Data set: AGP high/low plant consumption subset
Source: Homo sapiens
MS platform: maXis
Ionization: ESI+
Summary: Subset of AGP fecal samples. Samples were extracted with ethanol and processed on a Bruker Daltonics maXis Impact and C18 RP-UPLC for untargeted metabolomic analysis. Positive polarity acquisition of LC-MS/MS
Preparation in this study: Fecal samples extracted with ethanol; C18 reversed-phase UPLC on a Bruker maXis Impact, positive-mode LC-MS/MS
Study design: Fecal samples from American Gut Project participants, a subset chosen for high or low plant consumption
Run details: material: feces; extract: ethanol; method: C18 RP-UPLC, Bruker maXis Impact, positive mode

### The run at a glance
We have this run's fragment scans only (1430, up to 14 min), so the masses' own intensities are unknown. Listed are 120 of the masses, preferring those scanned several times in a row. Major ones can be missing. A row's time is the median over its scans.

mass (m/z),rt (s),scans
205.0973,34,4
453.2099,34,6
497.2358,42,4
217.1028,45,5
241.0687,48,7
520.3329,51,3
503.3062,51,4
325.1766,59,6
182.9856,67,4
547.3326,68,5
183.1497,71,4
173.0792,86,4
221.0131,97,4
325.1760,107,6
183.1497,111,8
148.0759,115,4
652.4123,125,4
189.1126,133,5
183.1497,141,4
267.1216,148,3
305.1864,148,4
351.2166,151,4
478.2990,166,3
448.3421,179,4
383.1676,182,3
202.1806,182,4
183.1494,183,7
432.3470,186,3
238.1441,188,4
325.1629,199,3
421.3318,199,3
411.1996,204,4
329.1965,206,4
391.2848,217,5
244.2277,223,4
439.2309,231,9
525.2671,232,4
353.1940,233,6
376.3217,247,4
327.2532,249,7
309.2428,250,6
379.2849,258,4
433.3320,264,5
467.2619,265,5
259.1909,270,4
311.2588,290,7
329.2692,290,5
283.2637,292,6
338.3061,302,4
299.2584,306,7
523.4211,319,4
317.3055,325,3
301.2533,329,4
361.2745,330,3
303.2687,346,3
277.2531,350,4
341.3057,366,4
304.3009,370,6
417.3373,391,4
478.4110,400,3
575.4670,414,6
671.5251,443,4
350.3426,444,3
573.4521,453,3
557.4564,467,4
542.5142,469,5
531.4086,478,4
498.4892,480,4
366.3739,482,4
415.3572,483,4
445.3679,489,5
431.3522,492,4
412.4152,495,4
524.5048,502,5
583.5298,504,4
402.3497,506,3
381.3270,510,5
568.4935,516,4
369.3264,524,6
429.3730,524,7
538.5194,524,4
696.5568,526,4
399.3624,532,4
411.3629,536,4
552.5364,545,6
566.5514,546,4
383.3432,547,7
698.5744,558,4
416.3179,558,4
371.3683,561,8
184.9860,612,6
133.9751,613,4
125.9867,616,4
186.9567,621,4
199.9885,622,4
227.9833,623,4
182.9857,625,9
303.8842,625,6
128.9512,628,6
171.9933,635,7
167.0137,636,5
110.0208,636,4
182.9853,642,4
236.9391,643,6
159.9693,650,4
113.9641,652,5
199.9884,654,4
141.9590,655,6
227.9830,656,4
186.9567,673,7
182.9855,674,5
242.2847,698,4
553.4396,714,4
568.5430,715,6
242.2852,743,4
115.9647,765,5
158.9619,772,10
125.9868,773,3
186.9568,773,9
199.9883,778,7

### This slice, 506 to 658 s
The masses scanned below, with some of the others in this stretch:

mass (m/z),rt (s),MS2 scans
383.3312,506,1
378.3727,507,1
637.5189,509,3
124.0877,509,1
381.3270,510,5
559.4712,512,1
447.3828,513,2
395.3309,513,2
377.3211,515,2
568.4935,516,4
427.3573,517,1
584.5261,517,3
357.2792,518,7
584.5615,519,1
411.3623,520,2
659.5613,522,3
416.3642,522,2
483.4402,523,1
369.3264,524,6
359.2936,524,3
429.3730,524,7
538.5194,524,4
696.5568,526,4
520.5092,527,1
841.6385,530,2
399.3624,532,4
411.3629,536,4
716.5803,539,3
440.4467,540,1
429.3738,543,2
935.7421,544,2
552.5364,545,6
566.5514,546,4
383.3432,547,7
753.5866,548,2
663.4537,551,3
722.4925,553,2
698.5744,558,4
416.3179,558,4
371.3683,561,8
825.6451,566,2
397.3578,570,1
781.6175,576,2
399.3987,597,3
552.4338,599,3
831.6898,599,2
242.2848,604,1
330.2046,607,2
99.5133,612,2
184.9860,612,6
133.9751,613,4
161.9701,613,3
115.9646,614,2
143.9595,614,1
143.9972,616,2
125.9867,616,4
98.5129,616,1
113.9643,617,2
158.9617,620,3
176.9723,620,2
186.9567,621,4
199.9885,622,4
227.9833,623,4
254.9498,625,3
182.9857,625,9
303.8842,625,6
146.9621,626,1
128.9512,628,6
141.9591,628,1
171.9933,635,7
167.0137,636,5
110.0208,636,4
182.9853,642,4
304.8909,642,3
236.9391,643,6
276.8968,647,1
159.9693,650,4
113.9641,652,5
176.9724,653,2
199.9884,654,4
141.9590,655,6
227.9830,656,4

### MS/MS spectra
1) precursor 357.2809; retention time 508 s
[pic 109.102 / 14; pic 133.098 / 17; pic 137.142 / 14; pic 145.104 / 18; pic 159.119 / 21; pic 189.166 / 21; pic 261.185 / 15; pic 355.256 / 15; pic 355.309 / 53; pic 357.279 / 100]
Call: Small ions: 133.098 C5H13N2O2+.

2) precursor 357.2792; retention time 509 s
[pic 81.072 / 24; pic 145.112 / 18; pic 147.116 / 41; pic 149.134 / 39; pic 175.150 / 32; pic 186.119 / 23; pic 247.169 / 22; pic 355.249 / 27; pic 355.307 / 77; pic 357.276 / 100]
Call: No annotation.

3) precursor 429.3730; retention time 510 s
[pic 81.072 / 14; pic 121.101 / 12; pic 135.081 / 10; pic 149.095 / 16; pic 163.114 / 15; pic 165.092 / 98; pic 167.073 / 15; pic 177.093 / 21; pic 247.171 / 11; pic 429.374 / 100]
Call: Composition C29H49O2+; not identified further. Estimated probability 0.99.
Assigned peaks: 121.101: C9H13+; 135.081: C9H11O+; 165.092: C10H13O2+; 429.374: C29H49O2+ precursor

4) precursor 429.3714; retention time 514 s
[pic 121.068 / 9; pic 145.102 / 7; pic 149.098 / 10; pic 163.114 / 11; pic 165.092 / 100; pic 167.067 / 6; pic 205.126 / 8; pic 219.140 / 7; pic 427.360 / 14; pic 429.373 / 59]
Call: Ion formula probably C29H49O2+. A better scan would help confirm this. Estimated probability 0.84.
Assigned peaks: 145.102: C11H13+; 165.092: C10H13O2+; 429.373: C29H49O2+ precursor

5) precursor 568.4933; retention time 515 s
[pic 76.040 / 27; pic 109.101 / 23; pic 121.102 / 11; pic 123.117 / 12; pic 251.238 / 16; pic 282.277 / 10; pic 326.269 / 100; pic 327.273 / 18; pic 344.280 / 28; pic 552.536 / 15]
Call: [M+H]+ of C34H65NO5; a weak lead is CC(C)CCCCCCCCCCCC(=O)OC(CCCCCCCCCCCC(C)C)CC(=O)NCC(=O)O or something close to it. Estimated probability 0.54. Class: Carboxylic acids and derivatives.
Assigned peaks: 76.040: C2H6NO2+; 109.101: C8H13+; 121.102: C9H13+; 123.117: C9H15+; 251.238: C17H31O+; 326.269: C19H36NO3+; 344.280: C19H38NO4+

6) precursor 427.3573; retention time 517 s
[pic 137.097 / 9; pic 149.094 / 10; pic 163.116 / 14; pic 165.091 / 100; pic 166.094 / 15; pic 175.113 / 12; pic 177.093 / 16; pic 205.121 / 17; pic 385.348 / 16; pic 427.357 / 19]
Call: Ion formula probably C29H47O2+. This spectrum alone may not be enough to confirm it.

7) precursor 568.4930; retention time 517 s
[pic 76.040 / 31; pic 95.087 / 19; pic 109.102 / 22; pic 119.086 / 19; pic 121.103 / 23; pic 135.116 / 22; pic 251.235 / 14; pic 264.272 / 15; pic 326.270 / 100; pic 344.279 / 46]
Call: C34H66NO5+; most likely C34H65NO5 as [M+H]+. No structure assigned. Estimated probability 0.90. Class: Carboxylic acids and derivatives. A better scan would help confirm this.
Assigned peaks: 76.040: C2H6NO2+; 109.102: C8H13+; 119.086: C9H11+; 121.103: C9H13+; 326.270: C19H36NO3+
Ranked candidates for C34H65NO5 [M+H]+: CC(C)CCCCCCCCCCCC(=O)OC(CCCCCCCCCCCC(C)C)CC(=O)NCC(=O)O, p=0.46; CCCCCCCCCCCCCCC(CC(=O)NCC(=O)O)OC(=O)CCCCCCCCCCCC(C)C, p=0.04; something else, p=0.50

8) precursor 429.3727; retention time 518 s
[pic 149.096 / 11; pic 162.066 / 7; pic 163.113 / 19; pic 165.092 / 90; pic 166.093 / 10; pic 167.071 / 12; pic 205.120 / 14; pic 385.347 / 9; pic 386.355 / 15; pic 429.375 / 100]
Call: Composition C29H49O2+; not identified further. Estimated probability 0.99.
Assigned peaks: 149.096: C10H13O+; 163.113: C11H15O+; 165.092: C10H13O2+; 385.347: C27H45O+ (C2H4O lost); 429.375: C29H49O2+ precursor

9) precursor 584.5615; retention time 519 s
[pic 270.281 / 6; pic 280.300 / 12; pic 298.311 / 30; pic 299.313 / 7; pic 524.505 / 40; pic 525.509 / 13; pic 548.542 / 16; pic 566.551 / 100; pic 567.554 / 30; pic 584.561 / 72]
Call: Composition C36H74NO4+; not identified further.

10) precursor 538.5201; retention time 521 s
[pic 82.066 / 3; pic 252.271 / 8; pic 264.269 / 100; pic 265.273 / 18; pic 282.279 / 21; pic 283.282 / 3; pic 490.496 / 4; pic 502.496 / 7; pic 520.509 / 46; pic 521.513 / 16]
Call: [M+H]+ of Cer 18:1;O2/16:0, C34H67NO3 (rule-based lipid annotation).
Assigned peaks: 264.269: C18H34N+

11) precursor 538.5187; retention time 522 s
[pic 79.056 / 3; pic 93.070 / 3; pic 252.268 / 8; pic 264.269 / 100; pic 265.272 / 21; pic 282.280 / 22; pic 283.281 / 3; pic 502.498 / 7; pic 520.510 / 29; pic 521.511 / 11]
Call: ceramide; Cer 18:1;O2/16:0; C34H67NO3; [M+H]+.
Assigned peaks: 264.269: C18H34N+; 282.280: C18H36NO+; 520.510: C34H66NO2+ (H2O lost)

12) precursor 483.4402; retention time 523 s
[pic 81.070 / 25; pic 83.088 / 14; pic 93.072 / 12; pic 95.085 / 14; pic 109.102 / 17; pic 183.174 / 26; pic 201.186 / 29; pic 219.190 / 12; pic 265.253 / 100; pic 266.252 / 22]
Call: [M+H]+ of C30H58O4; a weak lead is 12-dodecanoyloxyoctadecanoic acid, CCCCCCCCCCCC(=O)OC(CCCCCC)CCCCCCCCCCC(=O)O or something close to it. Estimated probability 0.51.
Assigned peaks: 81.070: C6H9+; 95.085: C7H11+; 109.102: C8H13+; 201.186: C12H25O2+; 265.253: C18H33O+
Ranked candidates for C30H58O4 [M+H]+: FAHFA 30:0, CCCCCCCCCCCC(=O)OC(CCCCCCCCC)CCCCCCCC(=O)O, p=0.10; 12-dodecanoyloxyoctadecanoic acid, CCCCCCCCCCCC(=O)OC(CCCCCC)CCCCCCCCCCC(=O)O, p=0.10; 10-dodecanoyloxyoctadecanoic acid, CCCCCCCCCCCC(=O)OC(CCCCCCCC)CCCCCCCCC(=O)O, p=0.04; something else, p=0.76

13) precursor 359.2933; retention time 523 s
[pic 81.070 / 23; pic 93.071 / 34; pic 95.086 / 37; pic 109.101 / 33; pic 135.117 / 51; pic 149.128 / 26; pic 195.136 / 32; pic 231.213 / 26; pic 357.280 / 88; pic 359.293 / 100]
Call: Small ions: 135.117 C10H15+, 109.101 C8H13+, 95.086 C7H11+, 81.070 C6H9+.

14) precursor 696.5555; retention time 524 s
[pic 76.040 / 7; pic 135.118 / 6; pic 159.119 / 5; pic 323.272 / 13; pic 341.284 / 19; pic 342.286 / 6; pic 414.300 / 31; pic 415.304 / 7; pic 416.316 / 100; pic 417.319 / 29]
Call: Composition C44H74NO5+; not identified further.

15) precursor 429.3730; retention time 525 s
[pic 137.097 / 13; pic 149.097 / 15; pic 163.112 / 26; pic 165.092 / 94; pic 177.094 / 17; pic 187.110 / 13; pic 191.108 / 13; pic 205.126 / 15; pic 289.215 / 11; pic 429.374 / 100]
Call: Composition C29H49O2+; not identified further. Estimated probability 0.99.
Assigned peaks: 137.097: C9H13O+; 149.097: C10H13O+; 163.112: C11H15O+; 165.092: C10H13O2+; 191.108: C12H15O2+; 429.374: C29H49O2+ precursor

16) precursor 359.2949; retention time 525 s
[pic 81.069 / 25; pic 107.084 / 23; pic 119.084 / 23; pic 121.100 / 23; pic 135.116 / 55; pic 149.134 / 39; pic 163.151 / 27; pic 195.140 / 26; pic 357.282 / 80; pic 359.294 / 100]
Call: Composition C24H39O2+; not identified further.

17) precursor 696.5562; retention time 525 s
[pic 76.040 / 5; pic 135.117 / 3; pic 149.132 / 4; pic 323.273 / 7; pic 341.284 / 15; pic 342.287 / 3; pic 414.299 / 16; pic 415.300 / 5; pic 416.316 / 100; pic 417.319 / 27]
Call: Composition C44H74NO5+; not identified further.

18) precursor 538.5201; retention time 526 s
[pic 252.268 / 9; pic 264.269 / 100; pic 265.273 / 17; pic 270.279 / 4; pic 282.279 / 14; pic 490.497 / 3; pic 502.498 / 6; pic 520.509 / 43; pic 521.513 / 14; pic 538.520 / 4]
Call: ceramide; Cer 18:1;O2/16:0; C34H67NO3; [M+H]+.
Assigned peaks: 264.269: C18H34N+; 270.279: C17H36NO+; 282.279: C18H36NO+; 538.520: C34H68NO3+ precursor

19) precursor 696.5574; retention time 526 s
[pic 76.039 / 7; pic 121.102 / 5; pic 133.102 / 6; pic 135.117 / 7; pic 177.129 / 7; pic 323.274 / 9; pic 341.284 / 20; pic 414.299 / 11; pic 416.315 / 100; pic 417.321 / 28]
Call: Ion formula probably C44H74NO5+. A better scan would help confirm this.

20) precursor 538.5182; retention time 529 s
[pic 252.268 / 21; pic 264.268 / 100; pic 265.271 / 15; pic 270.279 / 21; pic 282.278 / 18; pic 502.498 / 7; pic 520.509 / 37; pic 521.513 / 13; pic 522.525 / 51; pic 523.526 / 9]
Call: Composition C34H68NO3+; not identified further. A better scan would help confirm this.

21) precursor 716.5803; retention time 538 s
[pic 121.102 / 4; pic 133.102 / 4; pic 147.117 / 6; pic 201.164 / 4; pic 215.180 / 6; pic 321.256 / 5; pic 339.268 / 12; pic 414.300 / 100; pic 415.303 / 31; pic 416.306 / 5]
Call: Composition C44H78NO6+; not identified further. Estimated probability 0.97. Class: Steroids and steroid derivatives.
Assigned peaks: 121.102: C9H13+; 133.102: C10H13+; 147.117: C11H15+; 201.164: C15H21+; 215.180: C16H23+

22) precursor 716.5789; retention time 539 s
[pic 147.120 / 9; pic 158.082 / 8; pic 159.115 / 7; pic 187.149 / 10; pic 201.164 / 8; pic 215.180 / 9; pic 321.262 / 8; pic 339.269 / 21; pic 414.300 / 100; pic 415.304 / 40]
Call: Small ions: 158.082 C7H12NO3+.

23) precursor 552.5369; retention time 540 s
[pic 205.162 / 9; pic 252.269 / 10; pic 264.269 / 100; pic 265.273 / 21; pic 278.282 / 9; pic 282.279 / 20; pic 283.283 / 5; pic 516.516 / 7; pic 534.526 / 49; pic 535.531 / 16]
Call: The fragments point to ceramide: Cer 18:1;O2/17:0, C35H69NO3, [M+H]+. Double-bond positions are not determined.
Assigned peaks: 252.269: C17H34N+; 264.269: C18H34N+; 516.516: C35H66NO+ (2 H2O lost); 534.526: C35H68NO2+ (H2O lost)

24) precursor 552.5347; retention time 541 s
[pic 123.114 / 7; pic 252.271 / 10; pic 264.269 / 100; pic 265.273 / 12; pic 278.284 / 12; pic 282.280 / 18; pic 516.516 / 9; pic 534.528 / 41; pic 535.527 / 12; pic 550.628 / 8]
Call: Cer 18:1;O2/17:0, C35H69NO3, [M+H]+; ceramide by its class-specific fragments.
Assigned peaks: 252.271: C17H34N+; 282.280: C18H36NO+; 516.516: C35H66NO+ (2 H2O lost); 534.528: C35H68NO2+ (H2O lost)

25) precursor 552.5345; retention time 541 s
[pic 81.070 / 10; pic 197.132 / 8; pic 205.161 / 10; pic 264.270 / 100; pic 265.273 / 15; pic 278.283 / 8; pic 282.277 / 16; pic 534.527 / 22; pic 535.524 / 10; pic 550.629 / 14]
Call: C35H70NO3+; most likely C35H69NO3 as [M+H]+. No structure assigned. Estimated probability 0.91. Class: Sphingolipids.
Assigned peaks: 81.070: C6H9+; 264.270: C18H34N+; 534.527: C35H68NO2+ (H2O lost)

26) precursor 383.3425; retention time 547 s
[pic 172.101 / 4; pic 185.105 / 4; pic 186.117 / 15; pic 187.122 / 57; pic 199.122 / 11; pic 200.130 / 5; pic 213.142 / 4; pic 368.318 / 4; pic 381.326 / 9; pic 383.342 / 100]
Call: Ion formula probably C26H43N2+. A better scan would help confirm this.

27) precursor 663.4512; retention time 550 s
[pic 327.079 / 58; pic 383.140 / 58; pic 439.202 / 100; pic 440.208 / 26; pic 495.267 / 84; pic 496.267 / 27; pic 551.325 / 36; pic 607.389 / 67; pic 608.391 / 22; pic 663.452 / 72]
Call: Mass differences fit C4H8 to 607.389.

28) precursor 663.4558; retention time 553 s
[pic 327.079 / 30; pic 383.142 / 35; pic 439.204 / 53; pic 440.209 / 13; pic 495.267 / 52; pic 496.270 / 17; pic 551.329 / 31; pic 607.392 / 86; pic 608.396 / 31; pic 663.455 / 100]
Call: Putatively Tris(2,4-di-tert-butylphenyl)phosphate (C42H63O4P, [M+H]+): c1(C(C)(C)C)cc(C(C)(C)C)ccc1OP(=O)(Oc1ccc(C(C)(C)C)cc1C(C)(C)C)Oc1ccc(C(C)(C)C)cc1C(C)(C)C. (Organic phosphoric acids and derivatives).
Assigned peaks: 327.079: C18H16O4P+; 383.142: C22H24O4P+; 439.204: C26H32O4P+; 495.267: C30H40O4P+ (C12H24 lost); 551.329: C34H48O4P+ (C8H16 lost); 607.392: C38H56O4P+ (C4H8 lost); 663.455: C42H64O4P+ precursor

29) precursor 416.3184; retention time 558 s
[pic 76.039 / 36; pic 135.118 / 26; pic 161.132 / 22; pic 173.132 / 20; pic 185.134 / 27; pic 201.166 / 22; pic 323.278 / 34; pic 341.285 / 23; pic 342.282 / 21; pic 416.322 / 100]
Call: Small ions: 135.118 C10H15+, 76.039 C2H6NO2+.

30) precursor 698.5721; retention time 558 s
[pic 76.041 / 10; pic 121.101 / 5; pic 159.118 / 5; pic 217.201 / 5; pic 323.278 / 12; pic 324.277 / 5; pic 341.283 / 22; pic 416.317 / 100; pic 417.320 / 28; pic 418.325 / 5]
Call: C44H76NO5+; most likely C44H75NO5 as [M+H]+. No structure assigned. Estimated probability 0.91. Class: Steroids and steroid derivatives. A better scan would help confirm this.
Assigned peaks: 159.118: C12H15+; 416.317: C26H42NO3+
Ranked candidates for C44H75NO5 [M+H]+: CCCCCCCCC=CCCCCCCCC(=O)OC1CCC2(C)C(CCC3C2CCC2(C)C(C(C)CCC(=O)NCC(=O)O)CCC32)C1, p=0.45; something else, p=0.55

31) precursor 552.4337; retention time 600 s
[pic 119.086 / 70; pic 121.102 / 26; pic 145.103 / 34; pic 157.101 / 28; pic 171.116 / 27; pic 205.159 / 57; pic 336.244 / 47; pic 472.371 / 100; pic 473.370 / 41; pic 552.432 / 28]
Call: Small ions: 121.102 C9H13+, 119.086 C9H11+.

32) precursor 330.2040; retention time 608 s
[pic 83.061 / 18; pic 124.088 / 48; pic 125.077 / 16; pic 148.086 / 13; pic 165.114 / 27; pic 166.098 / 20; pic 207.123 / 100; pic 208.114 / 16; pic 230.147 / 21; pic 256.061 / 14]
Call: Small ions: 166.098 C8H12N3O+, 165.114 C8H13N4+, 124.088 C6H10N3+, 83.061 C4H7N2+.

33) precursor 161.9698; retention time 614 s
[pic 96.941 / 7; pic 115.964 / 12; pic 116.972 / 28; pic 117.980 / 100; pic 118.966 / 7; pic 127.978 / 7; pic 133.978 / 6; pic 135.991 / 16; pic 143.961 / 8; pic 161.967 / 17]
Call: Reads as inorganic or metal-containing ion. Estimated probability 0.80.

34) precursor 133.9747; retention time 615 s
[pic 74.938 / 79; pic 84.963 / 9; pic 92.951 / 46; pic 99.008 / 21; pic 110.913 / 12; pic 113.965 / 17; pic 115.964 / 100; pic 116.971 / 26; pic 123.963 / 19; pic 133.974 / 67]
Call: Reads as inorganic or metal-containing ion. Estimated probability 0.80.

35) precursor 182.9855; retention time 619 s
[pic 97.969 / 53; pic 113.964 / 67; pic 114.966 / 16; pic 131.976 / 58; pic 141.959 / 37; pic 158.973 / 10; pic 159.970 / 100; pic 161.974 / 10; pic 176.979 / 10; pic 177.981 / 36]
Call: Reads as inorganic or metal-containing ion. Estimated probability 0.80.

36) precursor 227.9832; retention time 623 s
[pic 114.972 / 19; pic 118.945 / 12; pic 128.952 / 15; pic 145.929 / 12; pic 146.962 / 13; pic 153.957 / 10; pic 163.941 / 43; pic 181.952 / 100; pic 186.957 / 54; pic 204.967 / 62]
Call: Reads as inorganic or metal-containing ion. Estimated probability 0.80.

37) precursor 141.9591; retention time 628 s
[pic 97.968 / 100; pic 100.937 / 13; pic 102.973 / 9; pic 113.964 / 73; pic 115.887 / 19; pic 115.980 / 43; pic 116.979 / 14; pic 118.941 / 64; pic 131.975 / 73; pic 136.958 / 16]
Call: Reads as inorganic or metal-containing ion. Estimated probability 0.80.

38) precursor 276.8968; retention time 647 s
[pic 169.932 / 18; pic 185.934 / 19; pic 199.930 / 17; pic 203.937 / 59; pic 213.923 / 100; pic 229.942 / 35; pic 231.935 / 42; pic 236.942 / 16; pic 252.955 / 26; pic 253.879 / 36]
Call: Reads as inorganic or metal-containing ion. Estimated probability 0.65.

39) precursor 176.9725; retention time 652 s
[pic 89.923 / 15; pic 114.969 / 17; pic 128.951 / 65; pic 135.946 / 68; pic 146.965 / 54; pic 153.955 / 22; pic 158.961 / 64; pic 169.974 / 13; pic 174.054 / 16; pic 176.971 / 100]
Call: Reads as inorganic or metal-containing ion. Estimated probability 0.80.

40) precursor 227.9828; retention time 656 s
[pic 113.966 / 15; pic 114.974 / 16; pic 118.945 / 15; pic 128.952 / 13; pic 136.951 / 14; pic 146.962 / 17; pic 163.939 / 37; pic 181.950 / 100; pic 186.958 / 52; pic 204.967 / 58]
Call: Reads as inorganic or metal-containing ion. Estimated probability 0.80.

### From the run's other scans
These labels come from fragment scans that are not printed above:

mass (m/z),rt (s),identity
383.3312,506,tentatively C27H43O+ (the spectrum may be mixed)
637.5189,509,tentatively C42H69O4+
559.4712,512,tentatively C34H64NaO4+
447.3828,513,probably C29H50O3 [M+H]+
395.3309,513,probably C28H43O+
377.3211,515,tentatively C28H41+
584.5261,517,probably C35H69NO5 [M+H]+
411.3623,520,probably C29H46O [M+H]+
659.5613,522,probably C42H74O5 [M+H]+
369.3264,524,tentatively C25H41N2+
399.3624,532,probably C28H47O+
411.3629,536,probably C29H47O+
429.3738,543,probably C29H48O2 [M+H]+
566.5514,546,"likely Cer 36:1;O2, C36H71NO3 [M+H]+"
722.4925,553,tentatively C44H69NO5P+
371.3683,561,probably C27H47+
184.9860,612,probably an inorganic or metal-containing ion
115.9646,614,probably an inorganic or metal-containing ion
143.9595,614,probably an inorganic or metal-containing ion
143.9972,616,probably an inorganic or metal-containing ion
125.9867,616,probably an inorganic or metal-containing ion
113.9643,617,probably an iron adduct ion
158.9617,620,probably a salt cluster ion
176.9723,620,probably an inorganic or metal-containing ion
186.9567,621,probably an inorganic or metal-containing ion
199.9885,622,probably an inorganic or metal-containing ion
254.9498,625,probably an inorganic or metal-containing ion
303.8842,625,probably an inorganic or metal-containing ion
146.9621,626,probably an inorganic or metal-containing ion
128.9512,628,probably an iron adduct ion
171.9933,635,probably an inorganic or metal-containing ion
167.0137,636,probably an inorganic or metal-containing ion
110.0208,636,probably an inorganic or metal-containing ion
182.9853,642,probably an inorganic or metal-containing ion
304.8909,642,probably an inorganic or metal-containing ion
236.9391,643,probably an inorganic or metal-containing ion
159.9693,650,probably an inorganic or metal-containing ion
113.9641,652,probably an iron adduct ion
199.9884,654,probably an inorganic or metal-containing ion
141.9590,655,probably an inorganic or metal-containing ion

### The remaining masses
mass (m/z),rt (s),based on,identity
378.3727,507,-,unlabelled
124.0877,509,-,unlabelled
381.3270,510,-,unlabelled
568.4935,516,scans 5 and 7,"tentatively CC(C)CCCCCCCCCCCC(=O)OC(CCCCCCCCCCCC(C)C)CC(=O)NCC(=O)O or an isomer, C34H65NO5 [M+H]+"
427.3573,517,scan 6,tentatively C29H47O2+
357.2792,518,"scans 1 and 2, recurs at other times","unlabelled (perhaps background, or a peak's tail)"
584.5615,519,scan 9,probably C36H74NO4+
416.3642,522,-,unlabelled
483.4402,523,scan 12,"tentatively 12-dodecanoyloxyoctadecanoic acid or an isomer, C30H58O4 [M+H]+"
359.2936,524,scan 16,probably C24H39O2+
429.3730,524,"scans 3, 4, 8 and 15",C29H49O2+
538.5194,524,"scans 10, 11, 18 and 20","Cer 18:1;O2/16:0, C34H67NO3 [M+H]+"
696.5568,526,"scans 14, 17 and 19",probably C44H74NO5+
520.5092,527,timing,probably [M+H-H2O]+ of the molecule that gives 538.5194 (Cer 18:1;O2/16:0)
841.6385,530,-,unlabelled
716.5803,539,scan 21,C44H78NO6+
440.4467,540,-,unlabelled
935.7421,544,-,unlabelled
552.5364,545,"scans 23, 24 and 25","Cer 18:1;O2/17:0, C35H69NO3 [M+H]+"
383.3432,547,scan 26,tentatively C26H43N2+
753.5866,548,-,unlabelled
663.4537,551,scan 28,"putatively Tris(2,4-di-tert-butylphenyl)phosphate, C42H63O4P [M+H]+, usually a lab contaminant"
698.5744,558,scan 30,probably C44H75NO5 [M+H]+
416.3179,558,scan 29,unlabelled
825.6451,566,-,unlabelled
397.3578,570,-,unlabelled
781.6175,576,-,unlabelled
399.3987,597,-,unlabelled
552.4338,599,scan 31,unlabelled
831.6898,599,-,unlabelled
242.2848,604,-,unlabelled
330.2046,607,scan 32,unlabelled
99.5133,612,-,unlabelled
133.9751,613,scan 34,probably an inorganic or metal-containing ion
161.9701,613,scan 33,probably an inorganic or metal-containing ion
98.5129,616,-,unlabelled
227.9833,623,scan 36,probably an inorganic or metal-containing ion
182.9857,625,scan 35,probably an inorganic or metal-containing ion
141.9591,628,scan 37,probably an inorganic or metal-containing ion
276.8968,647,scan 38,probably an inorganic or metal-containing ion
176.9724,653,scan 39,probably an inorganic or metal-containing ion
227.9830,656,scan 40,probably an inorganic or metal-containing ion

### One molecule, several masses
- At 524 s, 2 masses probably come from one molecule, Cer 18:1;O2/16:0 (C34H67NO3): 538.5194 [M+H]+ and 520.5092 [M+H-H2O]+.